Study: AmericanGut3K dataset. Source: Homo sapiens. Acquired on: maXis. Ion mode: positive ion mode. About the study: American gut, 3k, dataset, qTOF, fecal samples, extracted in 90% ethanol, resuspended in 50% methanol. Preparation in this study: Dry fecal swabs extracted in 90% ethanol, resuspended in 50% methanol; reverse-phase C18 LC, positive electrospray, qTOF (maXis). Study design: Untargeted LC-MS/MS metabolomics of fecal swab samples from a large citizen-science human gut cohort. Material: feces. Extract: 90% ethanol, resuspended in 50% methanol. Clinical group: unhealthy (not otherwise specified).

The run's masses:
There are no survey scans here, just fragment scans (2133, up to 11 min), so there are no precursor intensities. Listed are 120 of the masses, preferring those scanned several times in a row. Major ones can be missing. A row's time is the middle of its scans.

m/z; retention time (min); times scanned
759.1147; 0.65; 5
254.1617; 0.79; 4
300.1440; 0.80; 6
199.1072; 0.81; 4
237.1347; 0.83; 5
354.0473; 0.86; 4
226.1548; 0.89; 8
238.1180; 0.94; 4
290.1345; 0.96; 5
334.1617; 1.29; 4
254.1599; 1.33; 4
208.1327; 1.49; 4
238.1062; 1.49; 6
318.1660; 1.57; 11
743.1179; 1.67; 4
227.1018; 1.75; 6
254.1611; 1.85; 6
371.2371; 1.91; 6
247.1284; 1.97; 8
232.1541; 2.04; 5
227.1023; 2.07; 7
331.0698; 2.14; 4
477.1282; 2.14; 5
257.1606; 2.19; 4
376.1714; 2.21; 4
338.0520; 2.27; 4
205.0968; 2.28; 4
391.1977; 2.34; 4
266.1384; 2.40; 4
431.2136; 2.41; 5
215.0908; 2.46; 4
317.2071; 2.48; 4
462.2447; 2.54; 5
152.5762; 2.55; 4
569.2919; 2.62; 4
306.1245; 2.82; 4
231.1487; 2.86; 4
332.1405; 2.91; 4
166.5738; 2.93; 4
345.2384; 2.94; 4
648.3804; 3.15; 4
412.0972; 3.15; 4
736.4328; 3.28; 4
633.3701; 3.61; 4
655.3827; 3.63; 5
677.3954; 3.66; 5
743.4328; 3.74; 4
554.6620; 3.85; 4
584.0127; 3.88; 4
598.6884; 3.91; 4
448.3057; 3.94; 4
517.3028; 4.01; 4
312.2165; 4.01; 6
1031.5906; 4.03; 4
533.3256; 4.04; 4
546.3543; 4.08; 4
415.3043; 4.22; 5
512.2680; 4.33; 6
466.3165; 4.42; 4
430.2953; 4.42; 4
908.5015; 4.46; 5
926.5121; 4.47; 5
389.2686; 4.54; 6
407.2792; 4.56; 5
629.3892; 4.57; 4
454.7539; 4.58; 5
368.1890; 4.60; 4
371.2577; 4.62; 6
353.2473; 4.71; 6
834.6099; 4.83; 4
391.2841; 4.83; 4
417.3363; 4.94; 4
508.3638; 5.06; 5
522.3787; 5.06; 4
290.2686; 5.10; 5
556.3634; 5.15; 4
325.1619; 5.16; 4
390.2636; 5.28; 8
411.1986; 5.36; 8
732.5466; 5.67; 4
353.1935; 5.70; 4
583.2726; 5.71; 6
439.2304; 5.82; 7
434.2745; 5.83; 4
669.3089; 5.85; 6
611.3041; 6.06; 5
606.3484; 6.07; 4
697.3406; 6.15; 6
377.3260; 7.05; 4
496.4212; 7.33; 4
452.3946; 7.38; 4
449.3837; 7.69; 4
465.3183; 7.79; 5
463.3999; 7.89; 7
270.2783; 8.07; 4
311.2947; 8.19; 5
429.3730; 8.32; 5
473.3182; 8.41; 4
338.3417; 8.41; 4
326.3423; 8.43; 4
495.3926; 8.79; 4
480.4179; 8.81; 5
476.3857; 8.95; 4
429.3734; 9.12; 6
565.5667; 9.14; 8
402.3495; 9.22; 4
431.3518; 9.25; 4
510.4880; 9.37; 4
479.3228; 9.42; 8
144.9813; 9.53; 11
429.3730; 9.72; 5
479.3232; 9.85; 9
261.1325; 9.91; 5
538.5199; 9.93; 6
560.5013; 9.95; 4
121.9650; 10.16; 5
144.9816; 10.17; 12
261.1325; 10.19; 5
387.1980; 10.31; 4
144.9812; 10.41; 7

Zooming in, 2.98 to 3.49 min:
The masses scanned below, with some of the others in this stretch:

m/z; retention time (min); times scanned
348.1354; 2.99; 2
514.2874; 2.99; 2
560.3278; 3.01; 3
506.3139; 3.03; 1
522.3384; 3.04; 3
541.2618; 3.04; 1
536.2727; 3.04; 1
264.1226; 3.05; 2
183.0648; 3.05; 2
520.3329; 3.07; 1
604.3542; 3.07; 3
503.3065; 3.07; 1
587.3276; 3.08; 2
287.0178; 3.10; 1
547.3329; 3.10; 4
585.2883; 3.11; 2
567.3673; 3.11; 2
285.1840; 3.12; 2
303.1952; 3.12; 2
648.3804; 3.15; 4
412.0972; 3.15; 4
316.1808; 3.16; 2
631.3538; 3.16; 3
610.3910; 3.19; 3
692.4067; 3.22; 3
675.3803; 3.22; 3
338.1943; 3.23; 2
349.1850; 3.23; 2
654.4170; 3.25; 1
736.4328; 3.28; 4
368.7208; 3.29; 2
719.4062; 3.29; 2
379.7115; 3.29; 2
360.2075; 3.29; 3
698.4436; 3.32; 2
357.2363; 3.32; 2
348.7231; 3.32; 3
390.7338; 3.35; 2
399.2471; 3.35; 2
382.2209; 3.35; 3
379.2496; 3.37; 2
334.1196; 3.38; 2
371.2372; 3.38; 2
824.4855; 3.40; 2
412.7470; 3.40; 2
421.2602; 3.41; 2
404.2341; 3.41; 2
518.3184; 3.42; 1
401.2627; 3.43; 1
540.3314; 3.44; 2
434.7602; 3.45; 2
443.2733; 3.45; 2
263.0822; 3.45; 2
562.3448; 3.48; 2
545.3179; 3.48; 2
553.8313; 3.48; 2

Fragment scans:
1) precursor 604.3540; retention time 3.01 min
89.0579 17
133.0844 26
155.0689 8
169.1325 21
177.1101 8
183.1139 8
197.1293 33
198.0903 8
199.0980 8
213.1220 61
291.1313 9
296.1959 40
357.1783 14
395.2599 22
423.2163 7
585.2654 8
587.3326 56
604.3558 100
Composition C26H54NO14+; not identified further. A better scan would help confirm this.

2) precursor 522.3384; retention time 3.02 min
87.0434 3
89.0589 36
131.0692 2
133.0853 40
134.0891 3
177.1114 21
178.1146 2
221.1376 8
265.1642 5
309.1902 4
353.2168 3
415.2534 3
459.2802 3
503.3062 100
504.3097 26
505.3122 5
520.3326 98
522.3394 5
[M+NH4]+ of C22H46O12; best candidate, uncertain: undecaethylene glycol, OCCOCCOCCOCCOCCOCCOCCOCCOCCOCCOCCO. What was isolated is the M+2 isotope of that ion. Estimated probability 0.62.

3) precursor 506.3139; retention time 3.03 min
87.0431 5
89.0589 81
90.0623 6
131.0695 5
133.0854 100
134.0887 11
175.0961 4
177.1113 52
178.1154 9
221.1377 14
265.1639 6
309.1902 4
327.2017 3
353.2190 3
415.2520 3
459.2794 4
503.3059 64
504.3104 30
Low-mass fragments fit 89.0589 C4H9O2+, 87.0431 C4H7O2+. Commonly read as 89.0589 (polyethylene glycol unit), though other structures fit. No formula scored well. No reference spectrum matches.

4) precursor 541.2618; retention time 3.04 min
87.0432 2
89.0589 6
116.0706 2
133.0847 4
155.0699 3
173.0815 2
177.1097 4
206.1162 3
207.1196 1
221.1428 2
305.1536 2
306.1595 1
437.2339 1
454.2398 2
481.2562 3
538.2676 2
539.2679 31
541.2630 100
Ion formula probably C22H46KO12+. A better scan would help confirm this.

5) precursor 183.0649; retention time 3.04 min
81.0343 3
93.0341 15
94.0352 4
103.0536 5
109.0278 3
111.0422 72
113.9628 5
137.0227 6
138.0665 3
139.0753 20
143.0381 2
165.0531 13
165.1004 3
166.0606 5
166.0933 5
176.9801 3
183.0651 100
Ion formula probably C9H11O4+. This spectrum alone may not be enough to confirm it.

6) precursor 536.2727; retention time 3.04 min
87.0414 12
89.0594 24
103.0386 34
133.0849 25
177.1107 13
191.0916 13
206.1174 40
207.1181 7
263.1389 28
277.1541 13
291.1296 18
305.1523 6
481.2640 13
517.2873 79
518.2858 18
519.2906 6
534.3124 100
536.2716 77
Low-mass fragments fit 103.0386 C4H7O3+, 89.0594 C4H9O2+. Commonly read as 89.0594 (polyethylene glycol unit), though other structures fit. No formula scored well. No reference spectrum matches.

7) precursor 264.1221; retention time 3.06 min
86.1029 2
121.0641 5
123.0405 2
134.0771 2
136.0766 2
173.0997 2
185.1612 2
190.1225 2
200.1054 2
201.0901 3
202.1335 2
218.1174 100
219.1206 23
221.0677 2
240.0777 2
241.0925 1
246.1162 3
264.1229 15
Losses from the precursor: CH2O2 to 218.1174. Formula candidates: C14H18NO4+, score 0.93. If right, neutral C14H17NO4, [M+H]+. If C14H18NO4+: fragments: 218.1174 C13H16NO2+, 121.0641 C8H9O+. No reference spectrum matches.

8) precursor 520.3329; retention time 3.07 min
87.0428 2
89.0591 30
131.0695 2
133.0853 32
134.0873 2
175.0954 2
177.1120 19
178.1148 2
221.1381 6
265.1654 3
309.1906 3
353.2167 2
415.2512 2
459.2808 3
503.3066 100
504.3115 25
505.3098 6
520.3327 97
[M+NH4]+ of C22H46O12, probably undecaethylene glycol, OCCOCCOCCOCCOCCOCCOCCOCCOCCOCCOCCO. Estimated probability 0.86. Likely class: Organooxygen compounds.
Ranked candidates for C22H46O12 [M+NH4]+:
undecaethylene glycol, OCCOCCOCCOCCOCCOCCOCCOCCOCCOCCOCCO (86%)
none of these (14%)
Peak formulas, by exact mass:
89.0591 C4H9O2+ (piece *CCOCCO)
133.0853 C6H13O3+ (piece *CCOCCOCCO)
177.1120 C8H17O4+ (piece *CCOCCOCCOCCO)
221.1381 C10H21O5+ (piece *CCOCCOCCOCCOCCO)
503.3066 C22H47O12+ loss of NH3
520.3327 C22H50NO12+ (precursor)

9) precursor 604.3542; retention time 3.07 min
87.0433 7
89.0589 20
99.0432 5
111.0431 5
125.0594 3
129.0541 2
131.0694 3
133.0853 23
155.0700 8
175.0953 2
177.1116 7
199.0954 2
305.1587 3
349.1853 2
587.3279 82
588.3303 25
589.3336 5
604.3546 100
C26H54NO14+; most likely C26H50O14 as [M+NH4]+. No structure assigned. Estimated probability 0.96.
Peak formulas, by exact mass:
87.0433 C4H7O2+
89.0589 C4H9O2+
99.0432 C5H7O2+
111.0431 C6H7O2+
133.0853 C6H13O3+
155.0700 C8H11O3+
177.1116 C8H17O4+
587.3279 C26H51O14+ loss of NH3
604.3546 C26H54NO14+ (precursor)

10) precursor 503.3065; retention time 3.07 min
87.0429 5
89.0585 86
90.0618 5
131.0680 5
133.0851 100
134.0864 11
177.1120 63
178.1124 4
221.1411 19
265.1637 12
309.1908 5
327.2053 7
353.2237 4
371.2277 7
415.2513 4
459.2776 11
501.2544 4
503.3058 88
Appears at about the same time as scan 8, and the two masses fit one molecule, C22H46O12, as [M+NH4]+ there and [M+H]+ here. Formula C22H46O12, ion [M+H]+. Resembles undecaethylene glycol (OCCOCCOCCOCCOCCOCCOCCOCCOCCOCCOCCO) but not peak for peak; possibly an isomer. Class: Organooxygen compounds.
Peak formulas, by exact mass:
87.0429 C4H7O2+
89.0585 C4H9O2+
133.0851 C6H13O3+
177.1120 C8H17O4+
265.1637 C12H25O6+
503.3058 C22H47O12+ (precursor)

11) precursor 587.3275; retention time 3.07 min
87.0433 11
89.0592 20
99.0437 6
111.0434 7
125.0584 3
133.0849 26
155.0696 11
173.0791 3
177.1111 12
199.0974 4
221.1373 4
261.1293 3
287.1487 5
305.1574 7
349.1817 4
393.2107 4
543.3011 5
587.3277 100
Comes out with scan 9, and together they fit one molecule, C26H50O14, as [M+NH4]+ there and [M+H]+ here. The ion is then C26H51O14+.
Peak formulas, by exact mass:
87.0433 C4H7O2+
89.0592 C4H9O2+
99.0437 C5H7O2+
111.0434 C6H7O2+
125.0584 C7H9O2+
133.0849 C6H13O3+
155.0696 C8H11O3+
177.1111 C8H17O4+
221.1373 C10H21O5+
287.1487 C14H23O6+
305.1574 C14H25O7+
393.2107 C18H33O9+ loss of C8H18O5
543.3011 C24H47O13+ loss of C2H4O
587.3277 C26H51O14+ (precursor)

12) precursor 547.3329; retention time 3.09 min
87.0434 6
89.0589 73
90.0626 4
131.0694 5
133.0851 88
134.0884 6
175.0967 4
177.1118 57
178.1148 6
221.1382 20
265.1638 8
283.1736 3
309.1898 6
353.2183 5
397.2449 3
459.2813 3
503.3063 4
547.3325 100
Composition C24H51O13+; not identified further. Estimated probability 0.99. Likely class: Organooxygen compounds.
Peak formulas, by exact mass:
87.0434 C4H7O2+
89.0589 C4H9O2+
131.0694 C6H11O3+
133.0851 C6H13O3+
175.0967 C8H15O4+
177.1118 C8H17O4+
221.1382 C10H21O5+
265.1638 C12H25O6+
309.1898 C14H29O7+
503.3063 C22H47O12+ loss of C2H4O
547.3325 C24H51O13+ (precursor)

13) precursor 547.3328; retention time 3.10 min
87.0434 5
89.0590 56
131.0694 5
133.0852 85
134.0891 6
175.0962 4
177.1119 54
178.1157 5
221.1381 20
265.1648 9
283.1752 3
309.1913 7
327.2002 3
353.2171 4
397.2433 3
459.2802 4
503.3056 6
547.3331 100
Composition C24H51O13+; not identified further. Estimated probability 0.99. Likely class: Organooxygen compounds.
Peak formulas, by exact mass:
87.0434 C4H7O2+
89.0590 C4H9O2+
131.0694 C6H11O3+
133.0852 C6H13O3+
175.0962 C8H15O4+
177.1119 C8H17O4+
221.1381 C10H21O5+
265.1648 C12H25O6+
309.1913 C14H29O7+
353.2171 C16H33O8+ loss of C8H18O5
459.2802 C20H43O11+ loss of C4H8O2
503.3056 C22H47O12+ loss of C2H4O
547.3331 C24H51O13+ (precursor)

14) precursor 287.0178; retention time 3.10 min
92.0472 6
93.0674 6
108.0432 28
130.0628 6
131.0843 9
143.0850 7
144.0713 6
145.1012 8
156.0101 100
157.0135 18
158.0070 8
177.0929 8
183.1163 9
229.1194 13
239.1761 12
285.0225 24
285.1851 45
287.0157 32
No formula scored well. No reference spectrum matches.

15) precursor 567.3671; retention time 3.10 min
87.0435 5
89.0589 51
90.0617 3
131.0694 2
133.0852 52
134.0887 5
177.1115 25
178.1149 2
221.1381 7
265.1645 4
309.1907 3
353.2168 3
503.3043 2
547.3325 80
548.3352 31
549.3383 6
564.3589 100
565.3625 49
Low-mass fragments fit 89.0589 C4H9O2+, 87.0435 C4H7O2+. Commonly read as 89.0589 (polyethylene glycol unit), though other structures fit. No formula scored well. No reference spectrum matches.

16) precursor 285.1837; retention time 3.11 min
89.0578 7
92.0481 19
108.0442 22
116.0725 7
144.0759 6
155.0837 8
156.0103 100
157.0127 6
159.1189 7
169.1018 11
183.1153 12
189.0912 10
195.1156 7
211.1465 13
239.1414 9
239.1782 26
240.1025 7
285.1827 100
Ion formula probably C19H25O2+. A better scan would help confirm this.

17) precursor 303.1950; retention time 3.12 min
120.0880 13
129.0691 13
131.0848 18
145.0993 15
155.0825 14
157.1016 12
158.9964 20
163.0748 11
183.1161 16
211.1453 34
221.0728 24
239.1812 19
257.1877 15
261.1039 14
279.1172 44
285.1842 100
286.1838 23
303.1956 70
Composition C19H27O3+; not identified further.

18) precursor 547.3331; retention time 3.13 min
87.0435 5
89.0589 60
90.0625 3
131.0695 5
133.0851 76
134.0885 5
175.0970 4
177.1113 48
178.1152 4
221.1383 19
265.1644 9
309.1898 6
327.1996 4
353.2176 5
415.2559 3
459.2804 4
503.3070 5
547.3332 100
Composition C24H51O13+; not identified further. Estimated probability 0.99. Likely class: Organooxygen compounds.
Peak formulas, by exact mass:
87.0435 C4H7O2+
89.0589 C4H9O2+
131.0695 C6H11O3+
133.0851 C6H13O3+
175.0970 C8H15O4+
177.1113 C8H17O4+
221.1383 C10H21O5+
265.1644 C12H25O6+
309.1898 C14H29O7+
327.1996 C14H31O8+
353.2176 C16H33O8+ loss of C8H18O5
459.2804 C20H43O11+ loss of C4H8O2
503.3070 C22H47O12+ loss of C2H4O
547.3332 C24H51O13+ (precursor)

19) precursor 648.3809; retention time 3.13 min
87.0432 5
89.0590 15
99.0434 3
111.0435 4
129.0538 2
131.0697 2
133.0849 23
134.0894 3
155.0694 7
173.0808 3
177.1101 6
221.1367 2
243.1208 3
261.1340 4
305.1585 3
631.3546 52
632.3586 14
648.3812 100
C28H58NO15+; most likely C28H54O15 as [M+NH4]+. No structure assigned. Estimated probability 0.94.
Ranked candidates for C28H54O15 [M+NH4]+:
OCCOCCOCCOCCOCCOCCOC1COC2C(OCCOCCOCCOCCOCCO)COC12 (in silico) (8%)
O=C(O)CCCCC(=O)OCCOCCOCCOCCOCCOCCOCCOCCOCCOCCOCCO (5%)
none of these (87%)
Peak formulas, by exact mass:
87.0432 C4H7O2+
89.0590 C4H9O2+
99.0434 C5H7O2+
111.0435 C6H7O2+
129.0538 C6H9O3+
133.0849 C6H13O3+
155.0694 C8H11O3+
173.0808 C8H13O4+
243.1208 C12H19O5+
261.1340 C12H21O6+
305.1585 C14H25O7+
631.3546 C28H55O15+ loss of NH3
648.3812 C28H58NO15+ (precursor)

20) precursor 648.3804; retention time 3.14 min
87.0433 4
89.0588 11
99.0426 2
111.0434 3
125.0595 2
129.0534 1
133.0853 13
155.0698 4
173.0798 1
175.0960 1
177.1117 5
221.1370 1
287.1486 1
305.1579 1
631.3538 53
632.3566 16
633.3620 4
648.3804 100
C28H58NO15+; most likely C28H54O15 as [M+NH4]+. No structure assigned. Estimated probability 0.94.
Ranked candidates for C28H54O15 [M+NH4]+:
OCCOCCOCCOCCOCCOCCOC1COC2C(OCCOCCOCCOCCOCCO)COC12 (in silico) (8%)
O=C(O)CCCCC(=O)OCCOCCOCCOCCOCCOCCOCCOCCOCCOCCOCCO (5%)
none of these (87%)
Peak formulas, by exact mass:
87.0433 C4H7O2+
89.0588 C4H9O2+
111.0434 C6H7O2+
133.0853 C6H13O3+
155.0698 C8H11O3+
177.1117 C8H17O4+
631.3538 C28H55O15+ loss of NH3
648.3804 C28H58NO15+ (precursor)

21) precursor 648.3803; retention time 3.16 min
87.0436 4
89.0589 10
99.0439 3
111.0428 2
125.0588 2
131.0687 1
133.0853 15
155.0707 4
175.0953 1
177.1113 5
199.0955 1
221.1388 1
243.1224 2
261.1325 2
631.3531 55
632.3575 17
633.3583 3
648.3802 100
C28H58NO15+; most likely C28H54O15 as [M+NH4]+. No structure assigned. Estimated probability 0.94.
Ranked candidates for C28H54O15 [M+NH4]+:
OCCOCCOCCOCCOCCOCCOC1COC2C(OCCOCCOCCOCCOCCO)COC12 (in silico) (8%)
O=C(O)CCCCC(=O)OCCOCCOCCOCCOCCOCCOCCOCCOCCOCCOCCO (5%)
none of these (87%)
Peak formulas, by exact mass:
87.0436 C4H7O2+
89.0589 C4H9O2+
99.0439 C5H7O2+
111.0428 C6H7O2+
133.0853 C6H13O3+
155.0707 C8H11O3+
177.1113 C8H17O4+
631.3531 C28H55O15+ loss of NH3
648.3802 C28H58NO15+ (precursor)

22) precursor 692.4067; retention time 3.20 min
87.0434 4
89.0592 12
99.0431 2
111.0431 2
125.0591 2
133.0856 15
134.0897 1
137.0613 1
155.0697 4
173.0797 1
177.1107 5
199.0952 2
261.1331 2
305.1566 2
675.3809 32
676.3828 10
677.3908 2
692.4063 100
C30H62NO16+; most likely C30H58O16 as [M+NH4]+. No structure assigned. Estimated probability 0.92.
Ranked candidates for C30H58O16 [M+NH4]+:
OCCOCCOCCOCCOCCOCCOC1COC2C(OCCOCCOCCOCCOCCOCCO)COC12 (in silico) (8%)
O=C(O)CCCCC(=O)OCCOCCOCCOCCOCCOCCOCCOCCOCCOCCOCCOCCO (4%)
O=C(CCCCC(=O)OCCOCCOCCOCCOCCOCCO)OCCOCCOCCOCCOCCOCCO (in silico) (3%)
none of these (85%)
Peak formulas, by exact mass:
87.0434 C4H7O2+
89.0592 C4H9O2+
99.0431 C5H7O2+
111.0431 C6H7O2+
125.0591 C7H9O2+
133.0856 C6H13O3+
155.0697 C8H11O3+
177.1107 C8H17O4+
199.0952 C10H15O4+
261.1331 C12H21O6+
675.3809 C30H59O16+ loss of NH3
692.4063 C30H62NO16+ (precursor)

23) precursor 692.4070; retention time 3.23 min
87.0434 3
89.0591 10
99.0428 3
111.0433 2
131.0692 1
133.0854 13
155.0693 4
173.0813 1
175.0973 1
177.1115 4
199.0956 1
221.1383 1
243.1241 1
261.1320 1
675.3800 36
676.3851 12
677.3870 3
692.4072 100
C30H62NO16+; most likely C30H58O16 as [M+NH4]+. No structure assigned. Estimated probability 0.92.
Ranked candidates for C30H58O16 [M+NH4]+:
OCCOCCOCCOCCOCCOCCOC1COC2C(OCCOCCOCCOCCOCCOCCO)COC12 (in silico) (8%)
O=C(O)CCCCC(=O)OCCOCCOCCOCCOCCOCCOCCOCCOCCOCCOCCOCCO (4%)
O=C(CCCCC(=O)OCCOCCOCCOCCOCCOCCO)OCCOCCOCCOCCOCCOCCO (in silico) (3%)
none of these (85%)
Peak formulas, by exact mass:
87.0434 C4H7O2+
89.0591 C4H9O2+
111.0433 C6H7O2+
133.0854 C6H13O3+
155.0693 C8H11O3+
177.1115 C8H17O4+
675.3800 C30H59O16+ loss of NH3
692.4072 C30H62NO16+ (precursor)

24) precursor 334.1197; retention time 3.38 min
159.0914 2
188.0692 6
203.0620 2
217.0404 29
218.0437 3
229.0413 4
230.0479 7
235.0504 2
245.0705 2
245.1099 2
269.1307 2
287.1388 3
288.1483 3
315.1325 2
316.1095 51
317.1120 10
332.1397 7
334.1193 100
C16H17FN3O4+; most likely C16H16FN3O4 as [M+H]+. No structure assigned. Estimated probability 0.95. Likely class: Quinolines and derivatives.
Ranked candidates for C16H16FN3O4 [M+H]+:
O=CNCCNc1cc2c(cc1F)c(=O)c(C(=O)O)cn2C1CC1 (in silico) (17%)
CC1COc2c(N3CC(N)C3)c(F)cc3c(=O)c(C(=O)O)cn1c23 (8%)
none of these (75%)
Peak formulas, by exact mass:
159.0914 C10H11N2+ loss of C6H6FNO4
188.0692 C11H10NO2+ loss of C5H7FN2O2
217.0404 C11H6FN2O2+ loss of C5H11NO2
229.0413 C12H6FN2O2+ loss of C4H11NO2
316.1095 C16H15FN3O3+ loss of H2O
334.1193 C16H17FN3O4+ (precursor)

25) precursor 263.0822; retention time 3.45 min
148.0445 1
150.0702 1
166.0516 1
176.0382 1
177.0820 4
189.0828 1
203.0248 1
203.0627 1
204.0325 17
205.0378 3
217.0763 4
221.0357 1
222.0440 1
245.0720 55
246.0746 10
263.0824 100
C13H12FN2O3+; most likely C13H11FN2O3 as [M+H]+. No structure assigned. Estimated probability 1.00. Likely class: Quinolines and derivatives.
Ranked candidates for C13H11FN2O3 [M+H]+:
Nc1cc2c(cc1F)c(=O)c(C(=O)O)cn2C1CC1 (38%)
none of these (62%)
Peak formulas, by exact mass:
177.0820 C10H10FN2+ loss of C3H2O3
204.0325 C10H5FN2O2+•
217.0763 C12H10FN2O+ loss of CH2O2
245.0720 C13H10FN2O2+ loss of H2O
263.0824 C13H12FN2O3+ (precursor)

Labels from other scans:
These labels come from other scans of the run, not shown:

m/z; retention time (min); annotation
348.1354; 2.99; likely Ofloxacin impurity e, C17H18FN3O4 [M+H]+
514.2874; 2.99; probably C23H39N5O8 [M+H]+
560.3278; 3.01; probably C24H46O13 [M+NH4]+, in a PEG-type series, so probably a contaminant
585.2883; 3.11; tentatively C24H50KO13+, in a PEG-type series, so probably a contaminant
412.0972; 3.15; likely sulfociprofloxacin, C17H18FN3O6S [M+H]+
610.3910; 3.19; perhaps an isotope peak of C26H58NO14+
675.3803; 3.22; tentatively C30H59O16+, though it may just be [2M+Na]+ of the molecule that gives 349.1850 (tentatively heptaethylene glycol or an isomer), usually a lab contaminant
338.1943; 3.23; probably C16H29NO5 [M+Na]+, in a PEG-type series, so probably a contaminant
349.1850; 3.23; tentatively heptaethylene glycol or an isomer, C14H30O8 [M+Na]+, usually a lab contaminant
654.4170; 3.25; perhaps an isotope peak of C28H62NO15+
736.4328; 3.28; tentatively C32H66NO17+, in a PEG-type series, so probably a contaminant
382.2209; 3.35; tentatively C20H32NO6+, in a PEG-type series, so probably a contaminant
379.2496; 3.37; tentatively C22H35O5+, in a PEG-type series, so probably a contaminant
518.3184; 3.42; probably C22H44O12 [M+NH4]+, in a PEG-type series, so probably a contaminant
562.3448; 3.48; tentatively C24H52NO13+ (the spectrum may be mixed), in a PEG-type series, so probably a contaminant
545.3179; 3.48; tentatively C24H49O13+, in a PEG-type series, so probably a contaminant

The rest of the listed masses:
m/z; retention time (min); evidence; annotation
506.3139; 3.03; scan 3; no label
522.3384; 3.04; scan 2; perhaps an isotope peak of C22H50NO12+
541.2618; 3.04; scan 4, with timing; probably [M+K]+ of the molecule that gives 520.3329 (likely undecaethylene glycol), usually a lab contaminant
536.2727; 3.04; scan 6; no label
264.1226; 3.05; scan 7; no label
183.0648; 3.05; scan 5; tentatively C9H11O4+
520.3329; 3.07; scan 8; likely undecaethylene glycol, C22H46O12 [M+NH4]+, usually a lab contaminant
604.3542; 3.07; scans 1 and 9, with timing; probably [M+NH4]+ of the molecule that gives 587.3276 (C26H50O14)
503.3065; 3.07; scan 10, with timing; probably [M+H]+ of the molecule that gives 520.3329 (likely undecaethylene glycol), usually a lab contaminant
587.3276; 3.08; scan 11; probably C26H50O14 [M+H]+
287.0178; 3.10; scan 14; no label
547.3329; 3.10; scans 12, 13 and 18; C24H51O13+
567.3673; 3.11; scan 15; no label
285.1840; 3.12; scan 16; tentatively C19H25O2+
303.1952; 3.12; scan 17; probably C19H27O3+
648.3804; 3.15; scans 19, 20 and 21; probably C28H54O15 [M+NH4]+, in a PEG-type series, so probably a contaminant
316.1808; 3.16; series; probably an ethoxylated polymer, one of a series with steps of C2H4O
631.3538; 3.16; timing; probably [M+H]+ of the molecule that gives 648.3804 (C28H54O15), in a PEG-type series, so probably a contaminant
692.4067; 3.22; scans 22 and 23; probably C30H58O16 [M+NH4]+, in a PEG-type series, so probably a contaminant
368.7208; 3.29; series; probably an ethoxylated polymer, one of a series with steps of C2H4O
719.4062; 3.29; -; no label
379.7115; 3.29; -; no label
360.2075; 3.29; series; probably an ethoxylated polymer, one of a series with steps of C2H4O
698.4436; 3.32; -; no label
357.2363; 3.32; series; probably an ethoxylated polymer, one of a series with steps of C2H4O
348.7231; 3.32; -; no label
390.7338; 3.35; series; probably an ethoxylated polymer, one of a series with steps of C2H4O
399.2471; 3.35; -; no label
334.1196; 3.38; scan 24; probably C16H16FN3O4 [M+H]+
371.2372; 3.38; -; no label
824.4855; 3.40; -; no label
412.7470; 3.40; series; probably an ethoxylated polymer, one of a series with steps of C2H4O
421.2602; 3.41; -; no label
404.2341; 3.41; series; probably an ethoxylated polymer, one of a series with steps of C2H4O
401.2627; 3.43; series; probably an ethoxylated polymer, one of a series with steps of C2H4O
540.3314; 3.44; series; probably an ethoxylated polymer, one of a series with steps of C2H4O
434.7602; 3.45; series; probably an ethoxylated polymer, one of a series with steps of C2H4O
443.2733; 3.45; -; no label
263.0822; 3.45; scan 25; probably C13H11FN2O3 [M+H]+
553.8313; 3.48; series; probably an ethoxylated polymer, one of a series with steps of C2H4O

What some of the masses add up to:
- At 3.07 min, 3 masses probably come from one molecule, likely undecaethylene glycol (C22H46O12), usually a lab contaminant: 520.3329 [M+NH4]+, 503.3065 [M+H]+ and 541.2618 [M+K]+.
- At 3.08 min, 2 masses probably come from one molecule, C26H50O14: 587.3276 [M+H]+ and 604.3542 [M+NH4]+.
- At 3.15 min, 2 masses probably come from one molecule, C28H54O15, in a PEG-type series, so probably a contaminant: 648.3804 [M+NH4]+ and 631.3538 [M+H]+.